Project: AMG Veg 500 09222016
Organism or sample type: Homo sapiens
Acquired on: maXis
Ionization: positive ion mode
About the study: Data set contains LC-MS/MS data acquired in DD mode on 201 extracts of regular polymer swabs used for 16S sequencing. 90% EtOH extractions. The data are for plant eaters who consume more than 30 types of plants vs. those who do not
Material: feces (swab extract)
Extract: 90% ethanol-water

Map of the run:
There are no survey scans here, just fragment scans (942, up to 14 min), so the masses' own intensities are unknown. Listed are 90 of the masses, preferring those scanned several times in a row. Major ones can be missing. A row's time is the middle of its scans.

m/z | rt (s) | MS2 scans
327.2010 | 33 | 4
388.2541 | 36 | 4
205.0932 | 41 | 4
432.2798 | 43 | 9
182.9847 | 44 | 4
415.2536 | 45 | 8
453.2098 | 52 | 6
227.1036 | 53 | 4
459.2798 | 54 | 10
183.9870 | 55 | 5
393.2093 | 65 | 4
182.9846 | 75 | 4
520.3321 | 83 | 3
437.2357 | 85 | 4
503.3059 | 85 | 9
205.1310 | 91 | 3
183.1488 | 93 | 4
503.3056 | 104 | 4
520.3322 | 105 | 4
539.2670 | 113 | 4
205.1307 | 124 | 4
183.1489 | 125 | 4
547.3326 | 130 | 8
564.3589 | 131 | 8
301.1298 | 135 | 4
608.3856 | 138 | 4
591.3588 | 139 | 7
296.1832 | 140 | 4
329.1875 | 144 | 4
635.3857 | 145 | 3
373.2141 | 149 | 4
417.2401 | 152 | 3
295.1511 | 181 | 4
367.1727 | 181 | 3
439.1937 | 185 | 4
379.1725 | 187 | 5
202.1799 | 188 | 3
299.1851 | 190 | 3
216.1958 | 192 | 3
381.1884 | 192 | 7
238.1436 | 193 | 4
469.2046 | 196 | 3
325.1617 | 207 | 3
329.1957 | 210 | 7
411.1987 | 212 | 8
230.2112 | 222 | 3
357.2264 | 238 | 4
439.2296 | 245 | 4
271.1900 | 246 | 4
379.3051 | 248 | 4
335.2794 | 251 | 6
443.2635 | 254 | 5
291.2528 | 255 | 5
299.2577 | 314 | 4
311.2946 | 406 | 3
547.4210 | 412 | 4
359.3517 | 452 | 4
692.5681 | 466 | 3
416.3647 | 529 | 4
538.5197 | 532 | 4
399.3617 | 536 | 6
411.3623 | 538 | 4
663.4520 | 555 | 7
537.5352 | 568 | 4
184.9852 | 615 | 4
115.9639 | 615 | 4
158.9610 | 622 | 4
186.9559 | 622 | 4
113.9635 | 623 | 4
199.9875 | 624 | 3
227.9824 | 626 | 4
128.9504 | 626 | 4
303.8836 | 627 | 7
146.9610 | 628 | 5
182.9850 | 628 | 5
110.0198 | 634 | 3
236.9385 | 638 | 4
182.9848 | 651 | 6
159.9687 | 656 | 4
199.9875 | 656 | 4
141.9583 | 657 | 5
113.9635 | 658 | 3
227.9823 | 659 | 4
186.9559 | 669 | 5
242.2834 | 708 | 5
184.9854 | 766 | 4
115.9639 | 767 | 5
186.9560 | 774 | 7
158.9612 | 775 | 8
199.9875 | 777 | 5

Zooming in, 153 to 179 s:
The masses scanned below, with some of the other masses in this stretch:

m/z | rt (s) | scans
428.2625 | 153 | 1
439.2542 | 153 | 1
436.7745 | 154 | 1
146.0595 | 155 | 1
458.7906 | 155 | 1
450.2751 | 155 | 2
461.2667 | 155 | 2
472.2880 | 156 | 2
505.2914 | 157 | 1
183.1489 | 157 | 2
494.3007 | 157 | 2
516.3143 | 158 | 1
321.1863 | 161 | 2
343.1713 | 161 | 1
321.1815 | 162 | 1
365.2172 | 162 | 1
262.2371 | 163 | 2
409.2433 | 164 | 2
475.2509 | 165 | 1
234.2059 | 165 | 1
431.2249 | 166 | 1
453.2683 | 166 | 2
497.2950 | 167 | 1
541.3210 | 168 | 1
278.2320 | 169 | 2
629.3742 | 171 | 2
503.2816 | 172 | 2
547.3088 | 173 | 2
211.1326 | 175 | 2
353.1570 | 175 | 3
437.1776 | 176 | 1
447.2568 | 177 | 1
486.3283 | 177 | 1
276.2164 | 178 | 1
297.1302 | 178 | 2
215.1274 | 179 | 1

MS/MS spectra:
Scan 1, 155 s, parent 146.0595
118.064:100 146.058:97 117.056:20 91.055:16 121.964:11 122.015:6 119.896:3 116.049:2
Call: Composition C9H8NO+; not identified further. (p = 1.00).
Peak formulas, by exact mass: 91.055 = C7H7+ (loss of C2HNO); 117.056 = C8H7N+•; 118.064 = C8H8N+ (loss of CO); 146.058 = C9H8NO+ (precursor)

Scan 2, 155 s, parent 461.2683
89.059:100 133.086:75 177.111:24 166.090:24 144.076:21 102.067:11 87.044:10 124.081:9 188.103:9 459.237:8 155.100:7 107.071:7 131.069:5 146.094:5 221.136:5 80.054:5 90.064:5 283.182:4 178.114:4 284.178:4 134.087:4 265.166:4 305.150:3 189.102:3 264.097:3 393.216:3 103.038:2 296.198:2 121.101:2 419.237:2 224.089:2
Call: Small ions: 144.076 C5H10N3O2+, 107.071 C4H11O3+, 89.059 C4H9O2+, 87.044 C4H7O2+.

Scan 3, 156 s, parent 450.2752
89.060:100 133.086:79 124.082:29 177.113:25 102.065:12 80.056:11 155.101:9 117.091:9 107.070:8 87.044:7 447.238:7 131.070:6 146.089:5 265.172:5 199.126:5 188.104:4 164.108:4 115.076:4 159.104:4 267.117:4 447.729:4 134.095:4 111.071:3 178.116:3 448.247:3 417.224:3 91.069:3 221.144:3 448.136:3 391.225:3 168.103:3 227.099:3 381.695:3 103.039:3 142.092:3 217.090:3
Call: Small ions: 133.086 C6H13O3+, 131.070 C6H11O3+, 107.070 C4H11O3+, 102.065 C3H8N3O+, 89.060 C4H9O2+, 87.044 C4H7O2+.

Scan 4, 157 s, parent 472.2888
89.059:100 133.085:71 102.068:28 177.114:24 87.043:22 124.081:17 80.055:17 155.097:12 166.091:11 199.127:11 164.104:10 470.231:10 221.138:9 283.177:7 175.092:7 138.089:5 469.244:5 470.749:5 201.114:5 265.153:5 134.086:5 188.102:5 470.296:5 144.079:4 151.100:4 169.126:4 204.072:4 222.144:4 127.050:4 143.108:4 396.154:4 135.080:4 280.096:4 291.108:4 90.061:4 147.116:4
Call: Small ions: 89.059 C4H9O2+, 87.043 C4H7O2+.

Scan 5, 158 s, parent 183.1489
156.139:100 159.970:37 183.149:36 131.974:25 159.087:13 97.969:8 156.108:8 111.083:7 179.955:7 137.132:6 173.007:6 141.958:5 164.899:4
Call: Likely formula C10H18N2O ([M+H]+, ion C10H19N2O+). This scan alone may not settle the call. (p = 0.86).
Peak formulas, by exact mass: 156.139 = C9H18NO+ (loss of HCN); 183.149 = C10H19N2O+ (precursor)

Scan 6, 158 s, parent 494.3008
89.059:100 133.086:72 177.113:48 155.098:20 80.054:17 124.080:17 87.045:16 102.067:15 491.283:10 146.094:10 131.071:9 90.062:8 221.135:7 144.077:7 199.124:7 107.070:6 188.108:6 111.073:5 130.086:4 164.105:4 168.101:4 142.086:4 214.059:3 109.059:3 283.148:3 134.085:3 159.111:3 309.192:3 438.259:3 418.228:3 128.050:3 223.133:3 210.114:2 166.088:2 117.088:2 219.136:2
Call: Small ions: 133.086 C6H13O3+, 107.070 C4H11O3+, 89.059 C4H9O2+, 87.045 C4H7O2+.

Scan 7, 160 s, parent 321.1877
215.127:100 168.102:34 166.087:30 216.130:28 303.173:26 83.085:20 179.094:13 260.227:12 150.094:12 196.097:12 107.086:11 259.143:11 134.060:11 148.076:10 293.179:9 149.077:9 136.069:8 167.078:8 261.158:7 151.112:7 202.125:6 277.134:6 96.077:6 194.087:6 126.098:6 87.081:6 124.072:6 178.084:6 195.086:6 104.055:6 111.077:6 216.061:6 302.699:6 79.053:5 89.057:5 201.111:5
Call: Small ions: 151.112 C10H15O+, 107.086 C8H11+, 87.081 C5H11O+, 83.085 C6H11+, 79.053 C6H7+.

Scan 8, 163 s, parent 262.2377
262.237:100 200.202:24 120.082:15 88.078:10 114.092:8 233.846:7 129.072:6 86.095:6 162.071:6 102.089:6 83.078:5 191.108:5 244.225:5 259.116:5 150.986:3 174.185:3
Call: Composition C14H32NO3+; not identified further. This scan alone may not settle the call.

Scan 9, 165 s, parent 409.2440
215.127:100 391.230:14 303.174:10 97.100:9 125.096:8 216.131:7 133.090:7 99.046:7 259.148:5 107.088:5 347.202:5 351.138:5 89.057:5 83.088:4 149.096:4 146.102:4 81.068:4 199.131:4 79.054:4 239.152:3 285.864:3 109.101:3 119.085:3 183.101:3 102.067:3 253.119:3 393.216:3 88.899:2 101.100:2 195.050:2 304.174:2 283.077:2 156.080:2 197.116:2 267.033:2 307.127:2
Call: Likely formula C19H36O9 ([M+H]+, ion C19H37O9+). This scan alone may not settle the call. (p = 0.87).
Peak formulas, by exact mass: 97.100 = C7H13+; 125.096 = C8H13O+; 215.127 = C11H19O4+; 391.230 = C19H35O8+ (loss of H2O)
Structure candidates for C19H36O9 [M+H]+, most likely first: 0.16 O=C(O)CCCCCCCC(=O)OCCOCCOCCOCCOCCO (in silico); 0.84 not listed

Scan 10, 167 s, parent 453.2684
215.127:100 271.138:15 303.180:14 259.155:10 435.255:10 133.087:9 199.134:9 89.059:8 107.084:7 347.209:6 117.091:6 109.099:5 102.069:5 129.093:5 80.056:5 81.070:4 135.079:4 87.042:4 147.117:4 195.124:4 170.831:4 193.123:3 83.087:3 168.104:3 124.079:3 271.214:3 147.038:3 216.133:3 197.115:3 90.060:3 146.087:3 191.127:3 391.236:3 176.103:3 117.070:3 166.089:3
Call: Best ion formula, uncertain: C21H41O10+. (p = 0.58).
Peak formulas, by exact mass: 89.059 = C4H9O2+; 117.091 = C6H13O2+; 199.134 = C11H19O3+; 215.127 = C11H19O4+; 271.138 = C10H23O8+; 303.180 = C15H27O6+; 435.255 = C21H39O9+ (loss of H2O)
Structure candidates for C21H40O10 [M+H]+, most likely first: 0.21 C#CCOCCOCCOCCOCCOCCOCCOCCOCCOCCO; 0.79 not listed

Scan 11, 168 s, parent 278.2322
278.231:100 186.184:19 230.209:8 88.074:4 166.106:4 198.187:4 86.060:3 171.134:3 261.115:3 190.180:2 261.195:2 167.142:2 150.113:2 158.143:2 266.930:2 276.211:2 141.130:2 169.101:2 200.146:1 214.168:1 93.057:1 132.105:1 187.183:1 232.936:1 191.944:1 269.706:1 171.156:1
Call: Best ion formula, uncertain: C14H32NO4+. This scan alone may not settle the call.

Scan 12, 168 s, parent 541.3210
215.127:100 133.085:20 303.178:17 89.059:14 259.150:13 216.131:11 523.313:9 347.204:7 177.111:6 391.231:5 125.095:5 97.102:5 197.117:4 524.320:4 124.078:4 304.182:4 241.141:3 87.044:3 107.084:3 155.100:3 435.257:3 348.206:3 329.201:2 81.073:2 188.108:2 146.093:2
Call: Likely formula C25H48O12 ([M+H]+, ion C25H49O12+). (p = 0.95).
Peak formulas, by exact mass: 89.059 = C4H9O2+; 97.102 = C7H13+; 125.095 = C8H13O+; 133.085 = C6H13O3+; 177.111 = C8H17O4+; 197.117 = C11H17O3+; 215.127 = C11H19O4+; 347.204 = C17H31O7+; 391.231 = C19H35O8+; 523.313 = C25H47O11+ (loss of H2O)
Structure candidates for C25H48O12 [M+H]+, most likely first: 0.19 O=C(O)CCCCCCCC(=O)OCCOCCOCCOCCOCCOCCOCCOCCO (in silico); 0.81 not listed

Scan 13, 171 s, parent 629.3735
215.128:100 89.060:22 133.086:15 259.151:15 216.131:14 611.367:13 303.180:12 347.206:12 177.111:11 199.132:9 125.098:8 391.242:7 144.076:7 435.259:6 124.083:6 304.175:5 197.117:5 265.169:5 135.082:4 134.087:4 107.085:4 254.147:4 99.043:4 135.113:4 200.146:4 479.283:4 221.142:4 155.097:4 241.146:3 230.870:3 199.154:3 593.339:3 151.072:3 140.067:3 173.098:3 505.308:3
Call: Likely formula C29H56O14 ([M+H]+, ion C29H57O14+). (p = 0.94).
Peak formulas, by exact mass: 89.060 = C4H9O2+; 107.085 = C8H11+; 133.086 = C6H13O3+; 177.111 = C8H17O4+; 197.117 = C11H17O3+; 199.132 = C11H19O3+; 215.128 = C11H19O4+; 303.180 = C15H27O6+; 347.206 = C17H31O7+; 435.259 = C21H39O9+
Structure candidates for C29H56O14 [M+H]+, most likely first: 0.20 O=C(O)CCCCCCCC(=O)OCCOCCOCCOCCOCCOCCOCCOCCOCCOCCO (in silico); 0.80 not listed

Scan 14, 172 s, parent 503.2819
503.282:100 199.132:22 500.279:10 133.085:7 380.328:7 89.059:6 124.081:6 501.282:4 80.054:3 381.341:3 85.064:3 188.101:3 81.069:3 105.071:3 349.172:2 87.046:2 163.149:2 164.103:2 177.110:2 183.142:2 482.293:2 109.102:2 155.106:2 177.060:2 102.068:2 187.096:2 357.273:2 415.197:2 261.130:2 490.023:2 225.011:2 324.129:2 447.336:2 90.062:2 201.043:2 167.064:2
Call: Small ions: 163.149 C12H19+, 89.059 C4H9O2+, 81.069 C6H9+.

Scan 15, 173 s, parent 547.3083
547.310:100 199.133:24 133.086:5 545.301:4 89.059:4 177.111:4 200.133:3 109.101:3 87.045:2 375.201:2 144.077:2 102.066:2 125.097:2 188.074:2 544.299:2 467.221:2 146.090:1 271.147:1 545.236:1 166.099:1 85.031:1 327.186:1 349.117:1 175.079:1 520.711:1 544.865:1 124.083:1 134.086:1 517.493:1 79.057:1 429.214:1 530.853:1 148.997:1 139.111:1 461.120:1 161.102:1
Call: Small ions: 109.101 C8H13+, 89.059 C4H9O2+, 87.045 C4H7O2+.

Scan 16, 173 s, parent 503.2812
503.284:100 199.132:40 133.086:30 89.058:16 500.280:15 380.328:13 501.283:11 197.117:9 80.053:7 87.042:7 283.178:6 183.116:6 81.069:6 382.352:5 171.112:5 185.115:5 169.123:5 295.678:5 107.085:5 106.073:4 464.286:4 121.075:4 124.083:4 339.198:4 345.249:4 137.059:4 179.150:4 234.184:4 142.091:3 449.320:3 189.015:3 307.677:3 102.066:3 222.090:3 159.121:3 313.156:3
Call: Small ions: 133.086 C6H13O3+, 121.075 C7H9N2+, 107.085 C8H11+, 102.066 C3H8N3O+, 81.069 C6H9+.

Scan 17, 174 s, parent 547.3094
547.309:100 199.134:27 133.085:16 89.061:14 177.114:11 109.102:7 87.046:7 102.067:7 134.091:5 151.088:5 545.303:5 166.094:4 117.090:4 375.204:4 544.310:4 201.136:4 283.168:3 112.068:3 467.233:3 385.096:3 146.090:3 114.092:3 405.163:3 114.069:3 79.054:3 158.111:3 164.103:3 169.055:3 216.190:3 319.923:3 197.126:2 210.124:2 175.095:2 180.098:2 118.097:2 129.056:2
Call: Best ion formula, uncertain: C23H43N6O9+. This spectrum alone may not be enough to confirm it.

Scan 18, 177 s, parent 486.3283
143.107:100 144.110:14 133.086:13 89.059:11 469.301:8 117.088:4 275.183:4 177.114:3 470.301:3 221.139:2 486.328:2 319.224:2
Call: Likely formula C22H44O10 ([M+NH4]+, ion C22H48NO10+). (p = 0.97).
Peak formulas, by exact mass: 89.059 = C4H9O2+; 133.086 = C6H13O3+; 143.107 = C8H15O2+; 469.301 = C22H45O10+ (loss of NH3); 486.328 = C22H48NO10+ (precursor)
Structure candidates for C22H44O10 [M+NH4]+, most likely first: 0.45 CCCCCC(=O)OCCOCCOCCOCCOCCOCCOCCOCCO; 0.55 not listed

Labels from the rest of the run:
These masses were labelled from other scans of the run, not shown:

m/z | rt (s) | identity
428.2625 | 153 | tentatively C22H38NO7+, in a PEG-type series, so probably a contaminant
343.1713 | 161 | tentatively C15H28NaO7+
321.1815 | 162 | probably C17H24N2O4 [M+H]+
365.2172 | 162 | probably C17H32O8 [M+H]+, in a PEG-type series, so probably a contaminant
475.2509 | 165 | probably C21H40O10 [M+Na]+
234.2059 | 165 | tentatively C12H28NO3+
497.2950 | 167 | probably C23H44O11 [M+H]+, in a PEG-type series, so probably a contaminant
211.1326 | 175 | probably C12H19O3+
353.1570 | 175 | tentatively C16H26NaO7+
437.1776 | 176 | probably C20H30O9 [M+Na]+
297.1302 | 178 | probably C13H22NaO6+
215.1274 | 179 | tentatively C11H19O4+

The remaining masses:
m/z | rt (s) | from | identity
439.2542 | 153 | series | probably an ethoxylated polymer, in a series with steps of C2H4O
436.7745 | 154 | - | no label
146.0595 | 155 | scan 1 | C9H8NO+
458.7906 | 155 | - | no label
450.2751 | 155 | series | probably an ethoxylated polymer, in a series with steps of C2H4O
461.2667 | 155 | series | probably an ethoxylated polymer, in a series with steps of C2H4O
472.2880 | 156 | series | probably an ethoxylated polymer, in a series with steps of C2H4O
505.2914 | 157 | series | probably an ethoxylated polymer, in a series with steps of C2H4O
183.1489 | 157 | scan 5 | probably C10H18N2O [M+H]+
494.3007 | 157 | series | probably an ethoxylated polymer, in a series with steps of C2H4O
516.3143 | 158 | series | probably an ethoxylated polymer, in a series with steps of C2H4O
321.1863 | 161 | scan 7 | no label
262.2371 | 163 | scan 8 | probably C14H32NO3+
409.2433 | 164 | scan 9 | probably C19H36O9 [M+H]+, in a PEG-type series, so probably a contaminant
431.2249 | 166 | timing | probably [M+Na]+ of the molecule that gives 409.2433 (C19H36O9), in a PEG-type series, so probably a contaminant
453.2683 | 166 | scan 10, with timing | probably [M+H]+ of the molecule that gives 475.2509 (C21H40O10)
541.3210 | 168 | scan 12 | probably C25H48O12 [M+H]+, in a PEG-type series, so probably a contaminant
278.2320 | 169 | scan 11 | tentatively C14H32NO4+
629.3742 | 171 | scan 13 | probably C29H56O14 [M+H]+
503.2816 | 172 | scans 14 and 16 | no label
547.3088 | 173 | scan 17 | tentatively C23H43N6O9+
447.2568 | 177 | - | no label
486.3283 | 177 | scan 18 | probably C22H44O10 [M+NH4]+
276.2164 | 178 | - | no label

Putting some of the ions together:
- At 164 s, 2 masses probably come from one molecule, C19H36O9, in a PEG-type series, so probably a contaminant: 409.2433 [M+H]+ and 431.2249 [M+Na]+.
- At 165 s, 2 masses probably come from one molecule, C21H40O10: 475.2509 [M+Na]+ and 453.2683 [M+H]+.